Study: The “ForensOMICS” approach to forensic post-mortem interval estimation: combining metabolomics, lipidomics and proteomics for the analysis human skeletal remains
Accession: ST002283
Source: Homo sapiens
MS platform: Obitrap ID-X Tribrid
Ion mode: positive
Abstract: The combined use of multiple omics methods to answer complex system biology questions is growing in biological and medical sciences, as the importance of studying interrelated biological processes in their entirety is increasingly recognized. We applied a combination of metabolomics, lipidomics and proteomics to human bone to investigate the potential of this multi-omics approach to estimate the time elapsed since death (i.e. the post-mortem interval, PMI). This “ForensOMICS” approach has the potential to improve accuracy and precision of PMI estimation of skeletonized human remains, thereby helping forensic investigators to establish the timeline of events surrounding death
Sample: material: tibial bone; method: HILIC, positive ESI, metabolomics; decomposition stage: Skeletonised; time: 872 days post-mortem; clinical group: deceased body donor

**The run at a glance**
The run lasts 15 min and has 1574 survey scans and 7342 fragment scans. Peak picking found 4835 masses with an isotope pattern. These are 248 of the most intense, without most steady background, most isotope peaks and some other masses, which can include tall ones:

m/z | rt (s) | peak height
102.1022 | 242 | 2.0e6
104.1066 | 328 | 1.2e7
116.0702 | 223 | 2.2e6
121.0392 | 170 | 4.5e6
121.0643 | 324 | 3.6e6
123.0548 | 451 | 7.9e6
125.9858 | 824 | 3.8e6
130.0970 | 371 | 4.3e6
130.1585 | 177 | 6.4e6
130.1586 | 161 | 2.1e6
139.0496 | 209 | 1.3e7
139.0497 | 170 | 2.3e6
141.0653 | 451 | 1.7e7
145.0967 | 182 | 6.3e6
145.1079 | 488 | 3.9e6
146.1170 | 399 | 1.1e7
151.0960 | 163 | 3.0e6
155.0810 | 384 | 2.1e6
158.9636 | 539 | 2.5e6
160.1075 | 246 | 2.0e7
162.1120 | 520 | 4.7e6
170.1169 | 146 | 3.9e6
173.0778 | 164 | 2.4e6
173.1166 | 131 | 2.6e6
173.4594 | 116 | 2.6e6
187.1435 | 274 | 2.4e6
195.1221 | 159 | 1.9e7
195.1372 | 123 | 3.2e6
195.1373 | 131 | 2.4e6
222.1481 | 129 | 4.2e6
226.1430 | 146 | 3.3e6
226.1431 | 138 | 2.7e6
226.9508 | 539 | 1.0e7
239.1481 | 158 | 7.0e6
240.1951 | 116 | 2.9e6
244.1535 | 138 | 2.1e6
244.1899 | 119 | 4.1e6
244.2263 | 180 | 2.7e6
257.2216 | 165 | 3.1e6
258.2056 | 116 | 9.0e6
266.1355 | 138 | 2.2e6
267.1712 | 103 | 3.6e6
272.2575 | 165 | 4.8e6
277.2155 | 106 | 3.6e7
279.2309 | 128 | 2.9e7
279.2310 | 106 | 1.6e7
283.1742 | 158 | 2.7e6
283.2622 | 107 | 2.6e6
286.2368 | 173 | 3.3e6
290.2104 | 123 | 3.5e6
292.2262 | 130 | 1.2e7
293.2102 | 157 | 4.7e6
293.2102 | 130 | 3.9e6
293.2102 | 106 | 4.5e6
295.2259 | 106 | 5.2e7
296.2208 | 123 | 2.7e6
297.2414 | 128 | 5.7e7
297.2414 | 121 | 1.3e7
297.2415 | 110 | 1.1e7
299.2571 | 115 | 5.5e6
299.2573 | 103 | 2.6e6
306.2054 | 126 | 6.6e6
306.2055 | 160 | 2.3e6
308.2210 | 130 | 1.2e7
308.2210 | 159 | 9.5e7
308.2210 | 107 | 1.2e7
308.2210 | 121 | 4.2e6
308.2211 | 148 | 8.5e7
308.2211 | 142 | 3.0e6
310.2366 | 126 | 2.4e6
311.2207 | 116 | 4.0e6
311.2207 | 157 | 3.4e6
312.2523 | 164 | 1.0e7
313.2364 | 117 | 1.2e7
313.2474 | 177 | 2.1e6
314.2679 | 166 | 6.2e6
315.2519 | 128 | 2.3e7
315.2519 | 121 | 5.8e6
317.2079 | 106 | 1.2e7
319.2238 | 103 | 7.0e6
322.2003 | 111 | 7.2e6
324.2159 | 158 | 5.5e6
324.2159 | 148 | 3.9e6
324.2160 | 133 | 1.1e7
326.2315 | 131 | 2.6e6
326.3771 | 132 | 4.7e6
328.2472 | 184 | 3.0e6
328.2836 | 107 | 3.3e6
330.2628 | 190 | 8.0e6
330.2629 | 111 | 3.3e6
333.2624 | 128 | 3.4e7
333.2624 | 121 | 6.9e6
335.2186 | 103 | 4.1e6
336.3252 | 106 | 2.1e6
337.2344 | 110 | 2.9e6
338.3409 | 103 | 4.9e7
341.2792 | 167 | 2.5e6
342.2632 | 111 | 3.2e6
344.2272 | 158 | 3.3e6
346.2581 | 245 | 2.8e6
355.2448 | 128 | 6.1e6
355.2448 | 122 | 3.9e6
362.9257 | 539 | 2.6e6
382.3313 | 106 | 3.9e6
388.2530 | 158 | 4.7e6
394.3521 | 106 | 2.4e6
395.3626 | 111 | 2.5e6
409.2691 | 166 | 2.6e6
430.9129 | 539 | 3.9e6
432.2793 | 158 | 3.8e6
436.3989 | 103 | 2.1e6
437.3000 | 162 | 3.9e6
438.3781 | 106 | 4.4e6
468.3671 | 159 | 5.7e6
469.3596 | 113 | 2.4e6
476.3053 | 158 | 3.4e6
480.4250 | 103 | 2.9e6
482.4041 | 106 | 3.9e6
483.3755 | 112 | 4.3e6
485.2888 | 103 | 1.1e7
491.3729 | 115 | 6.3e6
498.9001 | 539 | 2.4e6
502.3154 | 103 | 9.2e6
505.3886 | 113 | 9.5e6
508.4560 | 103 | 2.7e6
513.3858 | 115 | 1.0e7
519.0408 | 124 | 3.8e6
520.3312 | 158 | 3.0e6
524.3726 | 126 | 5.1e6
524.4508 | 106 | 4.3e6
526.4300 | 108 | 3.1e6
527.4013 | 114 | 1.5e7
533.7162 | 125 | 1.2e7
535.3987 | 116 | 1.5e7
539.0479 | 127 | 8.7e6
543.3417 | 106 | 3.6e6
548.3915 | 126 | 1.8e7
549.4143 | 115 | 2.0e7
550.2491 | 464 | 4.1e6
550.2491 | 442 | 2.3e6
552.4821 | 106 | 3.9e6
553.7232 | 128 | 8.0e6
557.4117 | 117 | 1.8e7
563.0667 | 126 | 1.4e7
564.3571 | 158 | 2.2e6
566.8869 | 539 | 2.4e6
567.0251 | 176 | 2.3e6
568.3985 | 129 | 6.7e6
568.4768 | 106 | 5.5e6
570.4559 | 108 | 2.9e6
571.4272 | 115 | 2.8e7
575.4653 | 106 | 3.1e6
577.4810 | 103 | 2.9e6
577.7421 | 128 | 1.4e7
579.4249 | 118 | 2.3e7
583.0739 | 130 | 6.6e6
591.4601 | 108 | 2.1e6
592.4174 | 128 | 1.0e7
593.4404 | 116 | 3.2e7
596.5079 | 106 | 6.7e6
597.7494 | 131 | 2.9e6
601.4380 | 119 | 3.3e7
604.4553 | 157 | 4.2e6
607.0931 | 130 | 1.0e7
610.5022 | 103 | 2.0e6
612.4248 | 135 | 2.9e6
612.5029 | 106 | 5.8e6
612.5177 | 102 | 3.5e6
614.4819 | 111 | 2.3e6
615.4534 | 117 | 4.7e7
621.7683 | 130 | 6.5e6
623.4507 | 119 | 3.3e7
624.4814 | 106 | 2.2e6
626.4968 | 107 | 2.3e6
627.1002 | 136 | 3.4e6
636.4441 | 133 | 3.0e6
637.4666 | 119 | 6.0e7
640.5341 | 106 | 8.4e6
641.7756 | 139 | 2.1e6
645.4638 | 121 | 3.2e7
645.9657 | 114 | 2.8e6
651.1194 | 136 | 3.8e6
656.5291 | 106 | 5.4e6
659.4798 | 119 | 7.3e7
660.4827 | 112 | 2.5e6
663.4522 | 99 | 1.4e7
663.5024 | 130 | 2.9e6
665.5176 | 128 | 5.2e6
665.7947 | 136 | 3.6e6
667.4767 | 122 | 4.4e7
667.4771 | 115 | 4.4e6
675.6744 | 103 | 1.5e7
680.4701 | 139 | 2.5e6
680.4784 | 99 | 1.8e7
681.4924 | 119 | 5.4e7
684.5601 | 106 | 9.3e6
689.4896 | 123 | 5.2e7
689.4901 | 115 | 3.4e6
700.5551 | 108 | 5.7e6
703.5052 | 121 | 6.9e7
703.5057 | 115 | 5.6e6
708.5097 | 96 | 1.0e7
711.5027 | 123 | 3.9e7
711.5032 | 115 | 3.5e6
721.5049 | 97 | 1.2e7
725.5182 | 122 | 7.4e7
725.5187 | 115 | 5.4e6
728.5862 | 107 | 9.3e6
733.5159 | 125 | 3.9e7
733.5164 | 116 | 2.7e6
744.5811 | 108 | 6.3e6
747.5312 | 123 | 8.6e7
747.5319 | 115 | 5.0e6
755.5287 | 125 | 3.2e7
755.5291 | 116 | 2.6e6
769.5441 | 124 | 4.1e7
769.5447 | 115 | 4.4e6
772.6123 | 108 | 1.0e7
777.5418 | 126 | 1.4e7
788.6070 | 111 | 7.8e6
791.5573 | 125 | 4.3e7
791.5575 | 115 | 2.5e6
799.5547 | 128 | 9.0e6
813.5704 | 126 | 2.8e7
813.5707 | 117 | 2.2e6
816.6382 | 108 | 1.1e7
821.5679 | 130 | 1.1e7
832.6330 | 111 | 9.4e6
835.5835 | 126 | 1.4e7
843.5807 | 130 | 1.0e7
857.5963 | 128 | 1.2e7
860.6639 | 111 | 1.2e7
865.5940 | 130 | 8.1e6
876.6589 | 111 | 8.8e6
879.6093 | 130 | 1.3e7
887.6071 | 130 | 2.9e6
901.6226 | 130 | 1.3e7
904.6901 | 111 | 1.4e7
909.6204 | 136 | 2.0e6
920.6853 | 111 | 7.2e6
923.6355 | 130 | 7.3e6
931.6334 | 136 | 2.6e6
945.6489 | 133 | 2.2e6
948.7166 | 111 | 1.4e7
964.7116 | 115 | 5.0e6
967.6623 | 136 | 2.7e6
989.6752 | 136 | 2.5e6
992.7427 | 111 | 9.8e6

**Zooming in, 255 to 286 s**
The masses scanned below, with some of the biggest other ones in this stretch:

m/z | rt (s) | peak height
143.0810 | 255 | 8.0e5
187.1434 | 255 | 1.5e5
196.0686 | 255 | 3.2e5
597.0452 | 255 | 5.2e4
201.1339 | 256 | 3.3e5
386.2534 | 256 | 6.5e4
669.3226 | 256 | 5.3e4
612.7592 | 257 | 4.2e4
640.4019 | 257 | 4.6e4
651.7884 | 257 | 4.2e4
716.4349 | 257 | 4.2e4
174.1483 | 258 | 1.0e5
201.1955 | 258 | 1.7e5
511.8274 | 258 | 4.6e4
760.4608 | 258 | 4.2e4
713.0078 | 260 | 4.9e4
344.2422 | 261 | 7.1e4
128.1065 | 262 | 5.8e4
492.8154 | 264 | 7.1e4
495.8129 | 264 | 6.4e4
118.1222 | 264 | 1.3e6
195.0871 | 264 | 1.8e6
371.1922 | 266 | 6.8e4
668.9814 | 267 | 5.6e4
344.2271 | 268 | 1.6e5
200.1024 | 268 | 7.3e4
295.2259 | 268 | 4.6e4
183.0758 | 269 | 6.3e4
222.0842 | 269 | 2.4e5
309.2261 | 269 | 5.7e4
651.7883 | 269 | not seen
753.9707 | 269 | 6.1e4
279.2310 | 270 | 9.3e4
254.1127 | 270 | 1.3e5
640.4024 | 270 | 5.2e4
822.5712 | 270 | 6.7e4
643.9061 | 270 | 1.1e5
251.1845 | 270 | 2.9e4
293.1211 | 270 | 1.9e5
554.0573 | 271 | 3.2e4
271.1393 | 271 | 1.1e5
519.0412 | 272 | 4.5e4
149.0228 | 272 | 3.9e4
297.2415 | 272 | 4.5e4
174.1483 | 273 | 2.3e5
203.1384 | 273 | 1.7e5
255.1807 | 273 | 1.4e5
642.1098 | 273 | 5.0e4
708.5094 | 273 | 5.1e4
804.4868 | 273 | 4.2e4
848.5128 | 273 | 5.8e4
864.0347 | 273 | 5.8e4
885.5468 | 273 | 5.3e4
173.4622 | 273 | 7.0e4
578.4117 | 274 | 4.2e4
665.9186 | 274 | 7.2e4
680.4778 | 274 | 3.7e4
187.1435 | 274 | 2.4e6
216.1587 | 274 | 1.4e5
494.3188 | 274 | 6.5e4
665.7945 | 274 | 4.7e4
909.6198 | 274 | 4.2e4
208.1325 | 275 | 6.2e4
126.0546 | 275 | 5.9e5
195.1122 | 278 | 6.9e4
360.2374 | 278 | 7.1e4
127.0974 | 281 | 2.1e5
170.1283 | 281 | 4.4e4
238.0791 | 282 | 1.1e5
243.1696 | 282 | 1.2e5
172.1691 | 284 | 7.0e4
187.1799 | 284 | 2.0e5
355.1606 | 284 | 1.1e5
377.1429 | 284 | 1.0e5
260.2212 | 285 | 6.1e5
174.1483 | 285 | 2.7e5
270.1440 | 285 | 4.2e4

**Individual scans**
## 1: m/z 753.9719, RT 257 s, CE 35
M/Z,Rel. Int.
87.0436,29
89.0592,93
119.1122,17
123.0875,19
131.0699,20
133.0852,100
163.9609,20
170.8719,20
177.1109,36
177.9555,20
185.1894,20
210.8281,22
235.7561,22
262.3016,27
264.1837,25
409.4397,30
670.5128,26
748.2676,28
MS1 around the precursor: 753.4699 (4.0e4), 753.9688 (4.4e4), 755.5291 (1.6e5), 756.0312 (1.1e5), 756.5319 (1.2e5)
Unknown.

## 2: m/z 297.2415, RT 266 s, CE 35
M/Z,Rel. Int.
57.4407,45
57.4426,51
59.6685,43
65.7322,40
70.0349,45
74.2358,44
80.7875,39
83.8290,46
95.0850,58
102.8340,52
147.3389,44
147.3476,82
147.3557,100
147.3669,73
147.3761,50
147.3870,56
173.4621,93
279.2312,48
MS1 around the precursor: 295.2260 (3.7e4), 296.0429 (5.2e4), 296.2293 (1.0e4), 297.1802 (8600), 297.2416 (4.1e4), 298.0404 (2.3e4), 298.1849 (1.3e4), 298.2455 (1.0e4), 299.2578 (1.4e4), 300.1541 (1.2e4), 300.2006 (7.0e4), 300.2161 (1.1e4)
The ion is C18H33O3+. Some main peaks are unassigned, so the spectrum may be mixed.

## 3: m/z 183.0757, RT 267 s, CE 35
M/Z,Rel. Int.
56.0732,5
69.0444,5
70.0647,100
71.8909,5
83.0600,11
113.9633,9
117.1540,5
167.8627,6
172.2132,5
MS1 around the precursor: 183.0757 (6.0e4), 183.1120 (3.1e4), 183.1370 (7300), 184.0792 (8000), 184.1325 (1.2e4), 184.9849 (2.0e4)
Ion C8H11N2O3+, likely [M+H]+ of C8H10N2O3; structure open. Confidence 0.83.
Annotated peaks:
  69.0444 = C3H5N2+ loss of C5H6O3
  70.0647 = C4H8N+ loss of C4H3NO3
  83.0600 = C4H7N2+ loss of C4H4O3

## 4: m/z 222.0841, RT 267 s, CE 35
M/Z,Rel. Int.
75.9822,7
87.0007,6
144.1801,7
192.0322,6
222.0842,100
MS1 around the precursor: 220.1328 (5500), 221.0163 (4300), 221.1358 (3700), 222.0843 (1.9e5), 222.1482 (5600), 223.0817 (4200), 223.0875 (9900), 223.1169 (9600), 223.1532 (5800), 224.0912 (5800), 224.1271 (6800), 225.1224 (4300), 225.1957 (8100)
The ion is C8H13N3NaO3+. This ion alone may not settle the call.

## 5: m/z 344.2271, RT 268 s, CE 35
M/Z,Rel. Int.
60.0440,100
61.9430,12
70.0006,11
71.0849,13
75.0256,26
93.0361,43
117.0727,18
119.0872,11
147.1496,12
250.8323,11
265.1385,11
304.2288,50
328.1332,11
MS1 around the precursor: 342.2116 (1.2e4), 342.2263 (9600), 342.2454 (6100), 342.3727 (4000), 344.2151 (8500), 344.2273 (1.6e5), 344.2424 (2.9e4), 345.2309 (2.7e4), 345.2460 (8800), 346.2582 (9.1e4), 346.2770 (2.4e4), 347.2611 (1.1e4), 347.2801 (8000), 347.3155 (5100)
No annotation.

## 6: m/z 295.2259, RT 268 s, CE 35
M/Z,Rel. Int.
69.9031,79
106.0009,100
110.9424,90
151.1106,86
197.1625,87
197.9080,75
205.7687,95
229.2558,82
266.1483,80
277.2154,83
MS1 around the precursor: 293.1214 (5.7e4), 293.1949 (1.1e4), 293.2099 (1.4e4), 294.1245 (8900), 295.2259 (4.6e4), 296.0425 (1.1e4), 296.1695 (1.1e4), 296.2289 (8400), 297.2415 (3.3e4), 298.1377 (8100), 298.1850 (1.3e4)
Ion C18H31O3+, likely [M+H]+ of C18H30O3; structure open. Some main peaks are unassigned, so the spectrum may be mixed.

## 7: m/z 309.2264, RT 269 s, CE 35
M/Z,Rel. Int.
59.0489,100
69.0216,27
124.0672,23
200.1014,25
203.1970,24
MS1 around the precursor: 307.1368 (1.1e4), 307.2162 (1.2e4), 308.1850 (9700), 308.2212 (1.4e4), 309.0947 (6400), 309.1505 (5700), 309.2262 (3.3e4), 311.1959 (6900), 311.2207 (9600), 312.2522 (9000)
[M+H]+ of C15H32O6; best candidate, uncertain: PPG (5), CC(O)COC(C)COC(C)COC(C)COC(C)CO. A better scan would help confirm this. Confidence 0.55.
Annotated peaks:
  59.0489 = C3H7O+
Candidates for C15H32O6 [M+H]+, with the chance of each:
  0.55 PPG (5), CC(O)COC(C)COC(C)COC(C)COC(C)CO
  0.03 CC(O)COCC(C)OC(C)COCC(C)OC(C)CO
  0.42 other

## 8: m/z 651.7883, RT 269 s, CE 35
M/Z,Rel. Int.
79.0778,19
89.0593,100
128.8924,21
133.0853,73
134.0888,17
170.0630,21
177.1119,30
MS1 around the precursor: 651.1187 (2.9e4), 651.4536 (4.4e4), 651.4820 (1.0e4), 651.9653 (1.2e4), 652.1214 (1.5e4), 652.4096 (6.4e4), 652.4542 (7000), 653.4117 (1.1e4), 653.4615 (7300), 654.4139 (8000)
No confident match or formula.

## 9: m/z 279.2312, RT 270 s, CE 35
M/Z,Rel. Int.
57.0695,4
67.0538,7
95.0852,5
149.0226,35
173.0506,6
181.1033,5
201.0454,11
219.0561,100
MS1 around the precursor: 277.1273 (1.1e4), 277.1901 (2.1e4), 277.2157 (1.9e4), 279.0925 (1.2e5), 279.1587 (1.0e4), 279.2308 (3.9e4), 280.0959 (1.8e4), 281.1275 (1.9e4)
Tentative composition C18H31O2+. This ion alone may not settle the call. The spectrum may be mixed.

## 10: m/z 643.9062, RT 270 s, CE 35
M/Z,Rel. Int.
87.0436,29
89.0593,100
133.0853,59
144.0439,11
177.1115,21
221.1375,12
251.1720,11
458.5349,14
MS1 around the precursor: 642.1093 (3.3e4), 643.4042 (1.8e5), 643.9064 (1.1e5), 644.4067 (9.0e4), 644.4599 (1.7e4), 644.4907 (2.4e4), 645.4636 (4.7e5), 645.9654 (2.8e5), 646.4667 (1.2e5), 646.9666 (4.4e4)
No confident match or formula. The spectrum may be mixed.

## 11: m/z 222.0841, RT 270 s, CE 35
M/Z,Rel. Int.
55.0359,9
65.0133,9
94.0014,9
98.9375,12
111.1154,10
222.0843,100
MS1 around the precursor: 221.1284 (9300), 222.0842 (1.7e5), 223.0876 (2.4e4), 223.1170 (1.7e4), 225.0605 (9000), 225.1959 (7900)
The ion is C8H13N3NaO3+. This ion alone may not settle the call.

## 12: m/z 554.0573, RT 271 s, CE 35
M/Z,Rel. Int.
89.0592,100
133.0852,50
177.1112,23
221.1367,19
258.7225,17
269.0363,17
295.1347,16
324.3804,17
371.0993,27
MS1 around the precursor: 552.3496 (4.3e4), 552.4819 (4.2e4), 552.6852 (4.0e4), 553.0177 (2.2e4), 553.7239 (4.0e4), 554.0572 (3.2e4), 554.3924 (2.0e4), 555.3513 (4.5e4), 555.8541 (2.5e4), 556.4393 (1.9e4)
Unknown. The spectrum may be mixed.

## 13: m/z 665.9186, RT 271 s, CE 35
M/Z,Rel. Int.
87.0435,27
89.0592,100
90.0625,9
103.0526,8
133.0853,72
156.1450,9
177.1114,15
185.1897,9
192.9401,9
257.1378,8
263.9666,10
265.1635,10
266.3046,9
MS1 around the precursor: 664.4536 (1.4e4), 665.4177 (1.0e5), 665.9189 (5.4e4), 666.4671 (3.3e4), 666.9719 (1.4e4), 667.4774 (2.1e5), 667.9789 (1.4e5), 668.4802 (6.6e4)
No confident match or formula. The spectrum may be mixed.

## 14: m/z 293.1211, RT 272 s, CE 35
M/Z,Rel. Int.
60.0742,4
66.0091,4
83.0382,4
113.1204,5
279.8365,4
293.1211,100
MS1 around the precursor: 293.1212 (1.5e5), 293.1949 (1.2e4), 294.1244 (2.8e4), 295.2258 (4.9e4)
Tentative composition C11H18N4NaO4+. A better scan would help confirm this.

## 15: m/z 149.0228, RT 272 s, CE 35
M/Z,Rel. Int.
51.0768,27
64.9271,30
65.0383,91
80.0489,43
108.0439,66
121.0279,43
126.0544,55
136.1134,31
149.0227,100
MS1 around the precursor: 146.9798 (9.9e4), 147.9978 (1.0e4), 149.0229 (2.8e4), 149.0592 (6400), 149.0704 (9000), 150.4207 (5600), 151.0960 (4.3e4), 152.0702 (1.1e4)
The ion is C8H5O3+.

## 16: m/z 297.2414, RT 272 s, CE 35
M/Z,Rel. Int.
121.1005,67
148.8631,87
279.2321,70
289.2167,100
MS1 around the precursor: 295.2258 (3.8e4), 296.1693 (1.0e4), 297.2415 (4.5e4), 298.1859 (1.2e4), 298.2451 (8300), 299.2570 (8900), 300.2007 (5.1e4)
The ion is C18H33O3+. Some main peaks are unassigned, so the spectrum may be mixed.

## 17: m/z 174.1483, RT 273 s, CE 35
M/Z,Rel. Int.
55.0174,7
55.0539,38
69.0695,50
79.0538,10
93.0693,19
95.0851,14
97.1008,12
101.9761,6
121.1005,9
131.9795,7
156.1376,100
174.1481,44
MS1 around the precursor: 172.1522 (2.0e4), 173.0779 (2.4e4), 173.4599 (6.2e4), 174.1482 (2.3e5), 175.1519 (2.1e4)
[M+H]+ of C9H19NO2; best candidate, uncertain: 9-aminononanoic acid, NCCCCCCCCC(=O)O. Confidence 0.63.
Annotated peaks:
  55.0174 = C3H3O+
  55.0539 = C4H7+ loss of C5H13NO2
  69.0695 = C5H9+ loss of C4H11NO2
  79.0538 = C6H7+
  93.0693 = C7H9+
  95.0851 = C7H11+
  97.1008 = C7H13+ loss of C2H7NO2
  121.1005 = C9H13+ loss of 2 H2O + NH3
  156.1376 = C9H18NO+ loss of H2O
  174.1481 = C9H20NO2+ (precursor)
Candidates for C9H19NO2 [M+H]+, with the chance of each:
  0.63 9-aminononanoic acid, NCCCCCCCCC(=O)O
  0.37 other

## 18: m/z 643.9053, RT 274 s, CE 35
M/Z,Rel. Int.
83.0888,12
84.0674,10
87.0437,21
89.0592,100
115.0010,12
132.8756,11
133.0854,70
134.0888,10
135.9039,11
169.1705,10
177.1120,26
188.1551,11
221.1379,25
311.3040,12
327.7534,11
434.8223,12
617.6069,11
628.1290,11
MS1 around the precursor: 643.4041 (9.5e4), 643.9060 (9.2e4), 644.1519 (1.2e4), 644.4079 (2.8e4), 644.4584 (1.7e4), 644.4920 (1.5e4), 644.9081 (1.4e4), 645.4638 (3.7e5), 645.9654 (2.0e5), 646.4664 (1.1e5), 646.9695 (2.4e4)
Not annotated. The spectrum may be mixed.

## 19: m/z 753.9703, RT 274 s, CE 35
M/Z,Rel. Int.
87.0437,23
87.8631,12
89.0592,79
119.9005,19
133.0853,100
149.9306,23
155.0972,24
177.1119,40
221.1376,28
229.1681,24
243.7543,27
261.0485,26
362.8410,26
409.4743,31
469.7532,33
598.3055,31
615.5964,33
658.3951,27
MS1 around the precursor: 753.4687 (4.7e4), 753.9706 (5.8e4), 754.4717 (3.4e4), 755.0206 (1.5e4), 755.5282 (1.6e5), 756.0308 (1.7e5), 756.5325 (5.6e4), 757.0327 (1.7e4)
No annotation. The spectrum may be mixed.

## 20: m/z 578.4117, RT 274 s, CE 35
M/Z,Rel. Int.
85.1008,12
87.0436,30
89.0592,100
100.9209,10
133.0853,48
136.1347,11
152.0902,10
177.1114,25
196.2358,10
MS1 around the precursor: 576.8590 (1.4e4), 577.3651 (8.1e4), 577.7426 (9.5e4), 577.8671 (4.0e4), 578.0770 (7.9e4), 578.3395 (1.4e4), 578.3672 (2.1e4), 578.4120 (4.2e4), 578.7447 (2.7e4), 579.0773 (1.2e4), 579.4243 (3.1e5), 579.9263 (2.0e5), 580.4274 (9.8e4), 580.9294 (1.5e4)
Not annotated. The spectrum may be mixed.

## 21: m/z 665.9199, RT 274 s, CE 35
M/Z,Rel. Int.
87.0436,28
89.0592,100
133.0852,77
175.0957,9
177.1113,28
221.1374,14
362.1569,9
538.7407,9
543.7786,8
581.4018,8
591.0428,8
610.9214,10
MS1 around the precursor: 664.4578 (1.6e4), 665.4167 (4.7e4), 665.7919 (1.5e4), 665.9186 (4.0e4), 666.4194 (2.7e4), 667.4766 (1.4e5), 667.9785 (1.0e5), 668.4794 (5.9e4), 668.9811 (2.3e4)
Unassigned. The spectrum may be mixed.

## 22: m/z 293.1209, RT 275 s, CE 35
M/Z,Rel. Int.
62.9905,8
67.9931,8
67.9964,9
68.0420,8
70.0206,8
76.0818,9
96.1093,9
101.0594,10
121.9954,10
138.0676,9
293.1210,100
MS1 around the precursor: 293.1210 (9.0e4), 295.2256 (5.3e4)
Tentative composition C11H18N4NaO4+. A better scan would help confirm this.

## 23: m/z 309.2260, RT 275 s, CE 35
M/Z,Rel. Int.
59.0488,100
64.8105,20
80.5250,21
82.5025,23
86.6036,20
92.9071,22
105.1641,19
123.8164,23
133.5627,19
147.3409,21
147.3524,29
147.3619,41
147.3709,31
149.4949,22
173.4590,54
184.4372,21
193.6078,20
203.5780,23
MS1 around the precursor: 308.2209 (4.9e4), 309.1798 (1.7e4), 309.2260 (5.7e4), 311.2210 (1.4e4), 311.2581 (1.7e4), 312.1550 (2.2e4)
Tentative composition C15H33O6+. A better scan would help confirm this. Some main peaks are unassigned, so the spectrum may be mixed.

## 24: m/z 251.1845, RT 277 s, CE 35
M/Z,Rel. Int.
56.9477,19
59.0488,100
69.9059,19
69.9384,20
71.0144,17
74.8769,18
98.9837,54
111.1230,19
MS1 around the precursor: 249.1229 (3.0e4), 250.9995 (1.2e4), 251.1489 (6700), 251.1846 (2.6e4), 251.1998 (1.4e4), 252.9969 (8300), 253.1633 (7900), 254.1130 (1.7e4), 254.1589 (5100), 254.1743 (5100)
Tentative composition C12H27O5+. Some main peaks are unassigned, so the spectrum may be mixed. The spectrum may be mixed.

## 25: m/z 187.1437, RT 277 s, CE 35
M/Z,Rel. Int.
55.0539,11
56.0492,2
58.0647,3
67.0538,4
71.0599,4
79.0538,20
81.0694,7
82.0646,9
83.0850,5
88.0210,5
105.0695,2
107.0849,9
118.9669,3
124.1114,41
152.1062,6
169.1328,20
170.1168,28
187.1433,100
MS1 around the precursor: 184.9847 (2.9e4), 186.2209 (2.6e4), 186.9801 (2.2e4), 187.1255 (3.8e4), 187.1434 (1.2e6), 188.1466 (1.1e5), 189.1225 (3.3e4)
Ion C9H19N2O2+, likely [M+H]+ of C9H18N2O2; structure open. Confidence 0.95.
Annotated peaks:
  55.0539 = C4H7+ loss of C5H12N2O2
  56.0492 = C3H6N+ loss of C6H13NO2
  58.0647 = C3H8N+ loss of C6H11NO2
  67.0538 = C5H7+ loss of C4H12N2O2
  71.0599 = C3H7N2+ loss of C6H12O2
  79.0538 = C6H7+
  81.0694 = C6H9+ loss of C3H10N2O2
  82.0646 = C5H8N+ loss of C4H11NO2
  83.0850 = C6H11+ loss of C3H8N2O2
  105.0695 = C8H9+
  107.0849 = C8H11+
  124.1114 = C8H14N+ loss of CH5NO2
  152.1062 = C9H14NO+ loss of H2O + NH3
  169.1328 = C9H17N2O+ loss of H2O
  170.1168 = C9H16NO2+ loss of NH3
  187.1433 = C9H19N2O2+ (precursor)
Candidates for C9H18N2O2 [M+H]+, with the chance of each:
  0.12 N=C(N)CCCCCCCC(=O)O (in silico)
  0.08 8-amino-8-imino-2-methyloctanoic acid, CC(CCCCCC(=N)N)C(=O)O
  0.06 2-amino-8-iminononanoic acid, CC(=N)CCCCCC(N)C(=O)O
  0.04 7-amino-2-ethyl-7-iminoheptanoic acid, CCC(CCCCC(=N)N)C(=O)O
  0.03 6-amino-6-imino-2-propylhexanoic acid, CCCC(CCCC(=N)N)C(=O)O
  0.67 other

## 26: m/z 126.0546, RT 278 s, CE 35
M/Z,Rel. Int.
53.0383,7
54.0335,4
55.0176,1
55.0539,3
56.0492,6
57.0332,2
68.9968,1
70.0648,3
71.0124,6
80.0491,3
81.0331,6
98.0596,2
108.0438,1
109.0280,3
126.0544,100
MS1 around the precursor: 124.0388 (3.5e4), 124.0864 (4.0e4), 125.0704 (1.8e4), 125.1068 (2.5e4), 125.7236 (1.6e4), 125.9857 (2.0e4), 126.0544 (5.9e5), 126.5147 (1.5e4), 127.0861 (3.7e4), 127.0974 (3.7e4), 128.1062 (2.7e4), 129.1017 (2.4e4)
The ion is C6H8NO2+. Confidence 1.00.
Annotated peaks:
  53.0383 = C4H5+ loss of C2H3NO2
  54.0335 = C3H4N+ loss of C3H4O2
  55.0176 = C3H3O+ loss of C3H5NO
  55.0539 = C4H7+ loss of C2HNO2
  56.0492 = C3H6N+ loss of C3H2O2
  57.0332 = C3H5O+ loss of C3H3NO
  68.9968 = C3HO2+ loss of C3H7N
  70.0648 = C4H8N+ loss of C2O2
  71.0124 = C3H3O2+ loss of C3H5N
  80.0491 = C5H6N+ loss of CH2O2
  81.0331 = C5H5O+ loss of CH3NO
  98.0596 = C5H8NO+ loss of CO
  108.0438 = C6H6NO+ loss of H2O
  109.0280 = C6H5O2+ loss of NH3
  126.0544 = C6H8NO2+ (precursor)

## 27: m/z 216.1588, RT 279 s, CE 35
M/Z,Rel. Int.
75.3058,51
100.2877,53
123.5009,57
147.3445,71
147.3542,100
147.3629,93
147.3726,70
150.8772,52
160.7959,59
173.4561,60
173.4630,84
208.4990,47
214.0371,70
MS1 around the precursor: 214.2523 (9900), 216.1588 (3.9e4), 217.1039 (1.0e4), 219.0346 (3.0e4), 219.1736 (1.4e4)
Tentative composition C11H22NO3+. Some main peaks are unassigned, so the spectrum may be mixed.

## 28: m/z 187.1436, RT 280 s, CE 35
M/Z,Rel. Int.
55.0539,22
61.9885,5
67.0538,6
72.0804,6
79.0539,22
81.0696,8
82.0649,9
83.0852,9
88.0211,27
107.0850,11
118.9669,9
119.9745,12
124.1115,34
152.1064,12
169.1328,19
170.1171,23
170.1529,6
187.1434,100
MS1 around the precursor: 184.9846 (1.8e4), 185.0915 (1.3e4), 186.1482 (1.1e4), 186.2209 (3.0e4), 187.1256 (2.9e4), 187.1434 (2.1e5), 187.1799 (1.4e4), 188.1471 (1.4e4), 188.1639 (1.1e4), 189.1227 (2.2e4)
Ion C9H19N2O2+, likely [M+H]+ of C9H18N2O2; structure open. Confidence 0.94.
Annotated peaks:
  55.0539 = C4H7+ loss of C5H12N2O2
  67.0538 = C5H7+ loss of C4H12N2O2
  72.0804 = C4H10N+ loss of C5H9NO2
  79.0539 = C6H7+
  81.0696 = C6H9+ loss of C3H10N2O2
  82.0649 = C5H8N+ loss of C4H11NO2
  83.0852 = C6H11+ loss of C3H8N2O2
  107.0850 = C8H11+
  124.1115 = C8H14N+ loss of CH5NO2
  152.1064 = C9H14NO+ loss of H2O + NH3
  169.1328 = C9H17N2O+ loss of H2O
  170.1171 = C9H16NO2+ loss of NH3
  187.1434 = C9H19N2O2+ (precursor)
Candidates for C9H18N2O2 [M+H]+, with the chance of each:
  0.12 N=C(N)CCCCCCCC(=O)O (in silico)
  0.08 8-amino-8-imino-2-methyloctanoic acid, CC(CCCCCC(=N)N)C(=O)O
  0.06 2-amino-8-iminononanoic acid, CC(=N)CCCCCC(N)C(=O)O
  0.04 7-amino-2-ethyl-7-iminoheptanoic acid, CCC(CCCCC(=N)N)C(=O)O
  0.03 6-amino-6-imino-2-propylhexanoic acid, CCCC(CCCC(=N)N)C(=O)O
  0.67 other

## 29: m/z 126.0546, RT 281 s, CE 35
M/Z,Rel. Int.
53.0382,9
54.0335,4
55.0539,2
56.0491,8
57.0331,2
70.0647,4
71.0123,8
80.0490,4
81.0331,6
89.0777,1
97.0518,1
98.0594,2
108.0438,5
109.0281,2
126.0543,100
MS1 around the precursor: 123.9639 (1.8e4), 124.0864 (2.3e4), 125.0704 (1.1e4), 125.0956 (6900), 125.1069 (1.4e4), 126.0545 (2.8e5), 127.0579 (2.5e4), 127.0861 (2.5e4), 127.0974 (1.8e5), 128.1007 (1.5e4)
Ion C6H8NO2+, likely [M+H]+ of C6H7NO2; structure open. Confidence 0.99.
Annotated peaks:
  53.0382 = C4H5+ loss of C2H3NO2
  54.0335 = C3H4N+ loss of C3H4O2
  55.0539 = C4H7+ loss of C2HNO2
  56.0491 = C3H6N+ loss of C3H2O2
  57.0331 = C3H5O+ loss of C3H3NO
  70.0647 = C4H8N+ loss of C2O2
  71.0123 = C3H3O2+ loss of C3H5N
  80.0490 = C5H6N+ loss of CH2O2
  81.0331 = C5H5O+ loss of CH3NO
  98.0594 = C5H8NO+ loss of CO
  108.0438 = C6H6NO+ loss of H2O
  109.0281 = C6H5O2+ loss of NH3
  126.0543 = C6H8NO2+ (precursor)
Candidates for C6H7NO2 [M+H]+, with the chance of each:
  0.06 2-methyl-4H-1,4-oxazepin-5-one, CC1=CNC(=O)C=CO1
  0.04 Cc1occc(=O)c1N (in silico)
  0.03 Cc1c(N)occc1=O (in silico)
  0.87 other

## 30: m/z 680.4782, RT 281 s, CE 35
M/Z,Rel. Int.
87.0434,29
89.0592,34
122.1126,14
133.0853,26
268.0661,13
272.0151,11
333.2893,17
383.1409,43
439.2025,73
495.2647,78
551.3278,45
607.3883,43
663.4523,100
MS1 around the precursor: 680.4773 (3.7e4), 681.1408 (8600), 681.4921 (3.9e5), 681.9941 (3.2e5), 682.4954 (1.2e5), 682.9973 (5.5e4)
Ion C42H67NO4P+, likely [M+NH4]+ of C42H63O4P; structure open. Confidence 0.86. Likely class: Organic phosphoric acids and derivatives.
Annotated peaks:
  439.2025 = C26H32O4P+
  495.2647 = C30H40O4P+ loss of C12H27N
  607.3883 = C38H56O4P+ loss of C4H11N
  663.4523 = C42H64O4P+ loss of NH3

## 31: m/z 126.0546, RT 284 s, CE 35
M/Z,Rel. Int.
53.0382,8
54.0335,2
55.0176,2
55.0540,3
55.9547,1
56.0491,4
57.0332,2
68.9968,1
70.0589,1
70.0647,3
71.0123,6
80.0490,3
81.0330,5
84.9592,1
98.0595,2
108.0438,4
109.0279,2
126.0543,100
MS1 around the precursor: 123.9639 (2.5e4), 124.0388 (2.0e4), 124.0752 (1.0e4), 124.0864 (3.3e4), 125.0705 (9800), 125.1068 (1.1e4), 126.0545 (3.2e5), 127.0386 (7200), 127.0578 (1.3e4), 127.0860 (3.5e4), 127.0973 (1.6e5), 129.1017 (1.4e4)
Ion C6H8NO2+, likely [M+H]+ of C6H7NO2; structure open. Confidence 0.99.
Annotated peaks:
  53.0382 = C4H5+ loss of C2H3NO2
  54.0335 = C3H4N+ loss of C3H4O2
  55.0176 = C3H3O+ loss of C3H5NO
  55.0540 = C4H7+ loss of C2HNO2
  56.0491 = C3H6N+ loss of C3H2O2
  57.0332 = C3H5O+ loss of C3H3NO
  68.9968 = C3HO2+ loss of C3H7N
  70.0647 = C4H8N+ loss of C2O2
  71.0123 = C3H3O2+ loss of C3H5N
  80.0490 = C5H6N+ loss of CH2O2
  81.0330 = C5H5O+ loss of CH3NO
  98.0595 = C5H8NO+ loss of CO
  108.0438 = C6H6NO+ loss of H2O
  109.0279 = C6H5O2+ loss of NH3
  126.0543 = C6H8NO2+ (precursor)
Candidates for C6H7NO2 [M+H]+, with the chance of each:
  0.06 2-methyl-4H-1,4-oxazepin-5-one, CC1=CNC(=O)C=CO1
  0.04 Cc1occc(=O)c1N (in silico)
  0.03 Cc1c(N)occc1=O (in silico)
  0.87 other

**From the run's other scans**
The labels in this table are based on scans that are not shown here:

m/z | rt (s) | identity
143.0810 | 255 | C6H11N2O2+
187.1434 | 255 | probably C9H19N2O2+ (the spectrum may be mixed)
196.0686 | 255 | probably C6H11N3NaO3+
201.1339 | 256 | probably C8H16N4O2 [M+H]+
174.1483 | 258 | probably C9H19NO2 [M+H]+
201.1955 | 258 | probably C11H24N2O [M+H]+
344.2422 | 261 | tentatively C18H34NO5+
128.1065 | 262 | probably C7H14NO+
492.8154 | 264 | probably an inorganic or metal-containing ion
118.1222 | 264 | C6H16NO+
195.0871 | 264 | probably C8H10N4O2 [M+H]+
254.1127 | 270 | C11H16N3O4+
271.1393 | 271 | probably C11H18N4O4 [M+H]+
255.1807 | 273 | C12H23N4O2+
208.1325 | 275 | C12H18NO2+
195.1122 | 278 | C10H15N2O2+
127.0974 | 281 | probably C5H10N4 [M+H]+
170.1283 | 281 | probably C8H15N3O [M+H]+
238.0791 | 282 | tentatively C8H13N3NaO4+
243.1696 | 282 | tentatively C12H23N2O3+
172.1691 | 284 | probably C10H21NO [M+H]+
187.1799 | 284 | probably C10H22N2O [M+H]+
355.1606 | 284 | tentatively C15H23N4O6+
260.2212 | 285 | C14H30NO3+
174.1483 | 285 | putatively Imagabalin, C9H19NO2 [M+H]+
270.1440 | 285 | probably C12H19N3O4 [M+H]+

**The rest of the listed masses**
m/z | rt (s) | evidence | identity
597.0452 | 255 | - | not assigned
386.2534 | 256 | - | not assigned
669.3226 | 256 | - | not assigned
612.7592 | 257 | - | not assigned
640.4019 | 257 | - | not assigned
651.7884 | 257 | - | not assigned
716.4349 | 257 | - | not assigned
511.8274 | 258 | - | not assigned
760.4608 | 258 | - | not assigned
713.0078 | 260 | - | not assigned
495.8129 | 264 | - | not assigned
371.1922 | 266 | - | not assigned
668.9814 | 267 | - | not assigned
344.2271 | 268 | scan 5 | not assigned
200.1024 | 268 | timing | probably [M+NH4]+ of the molecule that gives 183.0758 (C8H10N2O3)
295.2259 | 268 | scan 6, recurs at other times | probably C18H30O3 [M+H]+ (the spectrum may be mixed) (perhaps background, or a peak's tail)
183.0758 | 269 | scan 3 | probably C8H10N2O3 [M+H]+
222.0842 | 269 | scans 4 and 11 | probably C8H13N3NaO3+
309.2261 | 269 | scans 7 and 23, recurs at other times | tentatively PPG (5), C15H32O6 [M+H]+, usually a lab contaminant (perhaps background, or a peak's tail)
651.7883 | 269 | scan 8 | not assigned
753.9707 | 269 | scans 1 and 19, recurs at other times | not assigned (perhaps background, or a peak's tail)
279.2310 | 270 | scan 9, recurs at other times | tentatively C18H31O2+ (the spectrum may be mixed) (perhaps background, or a peak's tail)
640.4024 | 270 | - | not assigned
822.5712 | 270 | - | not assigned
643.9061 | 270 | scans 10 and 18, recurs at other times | not assigned (perhaps background, or a peak's tail)
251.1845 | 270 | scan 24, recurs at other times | tentatively C12H27O5+ (the spectrum may be mixed) (perhaps background, or a peak's tail)
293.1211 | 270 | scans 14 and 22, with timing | probably [M+Na]+ of the molecule that gives 271.1393 (C11H18N4O4)
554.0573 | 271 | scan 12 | not assigned
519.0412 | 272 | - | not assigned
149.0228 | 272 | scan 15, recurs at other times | probably C8H5O3+ (perhaps background, or a peak's tail)
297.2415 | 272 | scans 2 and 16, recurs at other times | probably C18H33O3+ (the spectrum may be mixed) (perhaps background, or a peak's tail)
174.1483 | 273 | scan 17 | tentatively 9-aminononanoic acid, C9H19NO2 [M+H]+
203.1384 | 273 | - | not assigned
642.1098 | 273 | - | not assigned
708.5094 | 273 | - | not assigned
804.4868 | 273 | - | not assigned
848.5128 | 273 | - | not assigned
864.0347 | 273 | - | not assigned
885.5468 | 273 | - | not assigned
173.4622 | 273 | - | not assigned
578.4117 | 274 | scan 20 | not assigned
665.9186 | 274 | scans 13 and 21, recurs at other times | not assigned (perhaps background, or a peak's tail)
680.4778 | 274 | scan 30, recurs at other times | probably C42H63O4P [M+NH4]+ (perhaps background, or a peak's tail)
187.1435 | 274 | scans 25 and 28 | probably C9H18N2O2 [M+H]+
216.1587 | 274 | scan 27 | tentatively C11H22NO3+ (the spectrum may be mixed)
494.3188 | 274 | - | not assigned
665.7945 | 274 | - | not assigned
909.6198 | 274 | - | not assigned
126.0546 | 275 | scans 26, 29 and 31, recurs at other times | probably C6H7NO2 [M+H]+ (perhaps background, or a peak's tail)
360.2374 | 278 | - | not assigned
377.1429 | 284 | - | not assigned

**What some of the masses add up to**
- At 269 s, 2 masses probably come from one molecule, C8H10N2O3: 183.0758 [M+H]+ and 200.1024 [M+NH4]+.
- At 271 s, 2 masses probably come from one molecule, C11H18N4O4: 271.1393 [M+H]+ and 293.1211 [M+Na]+.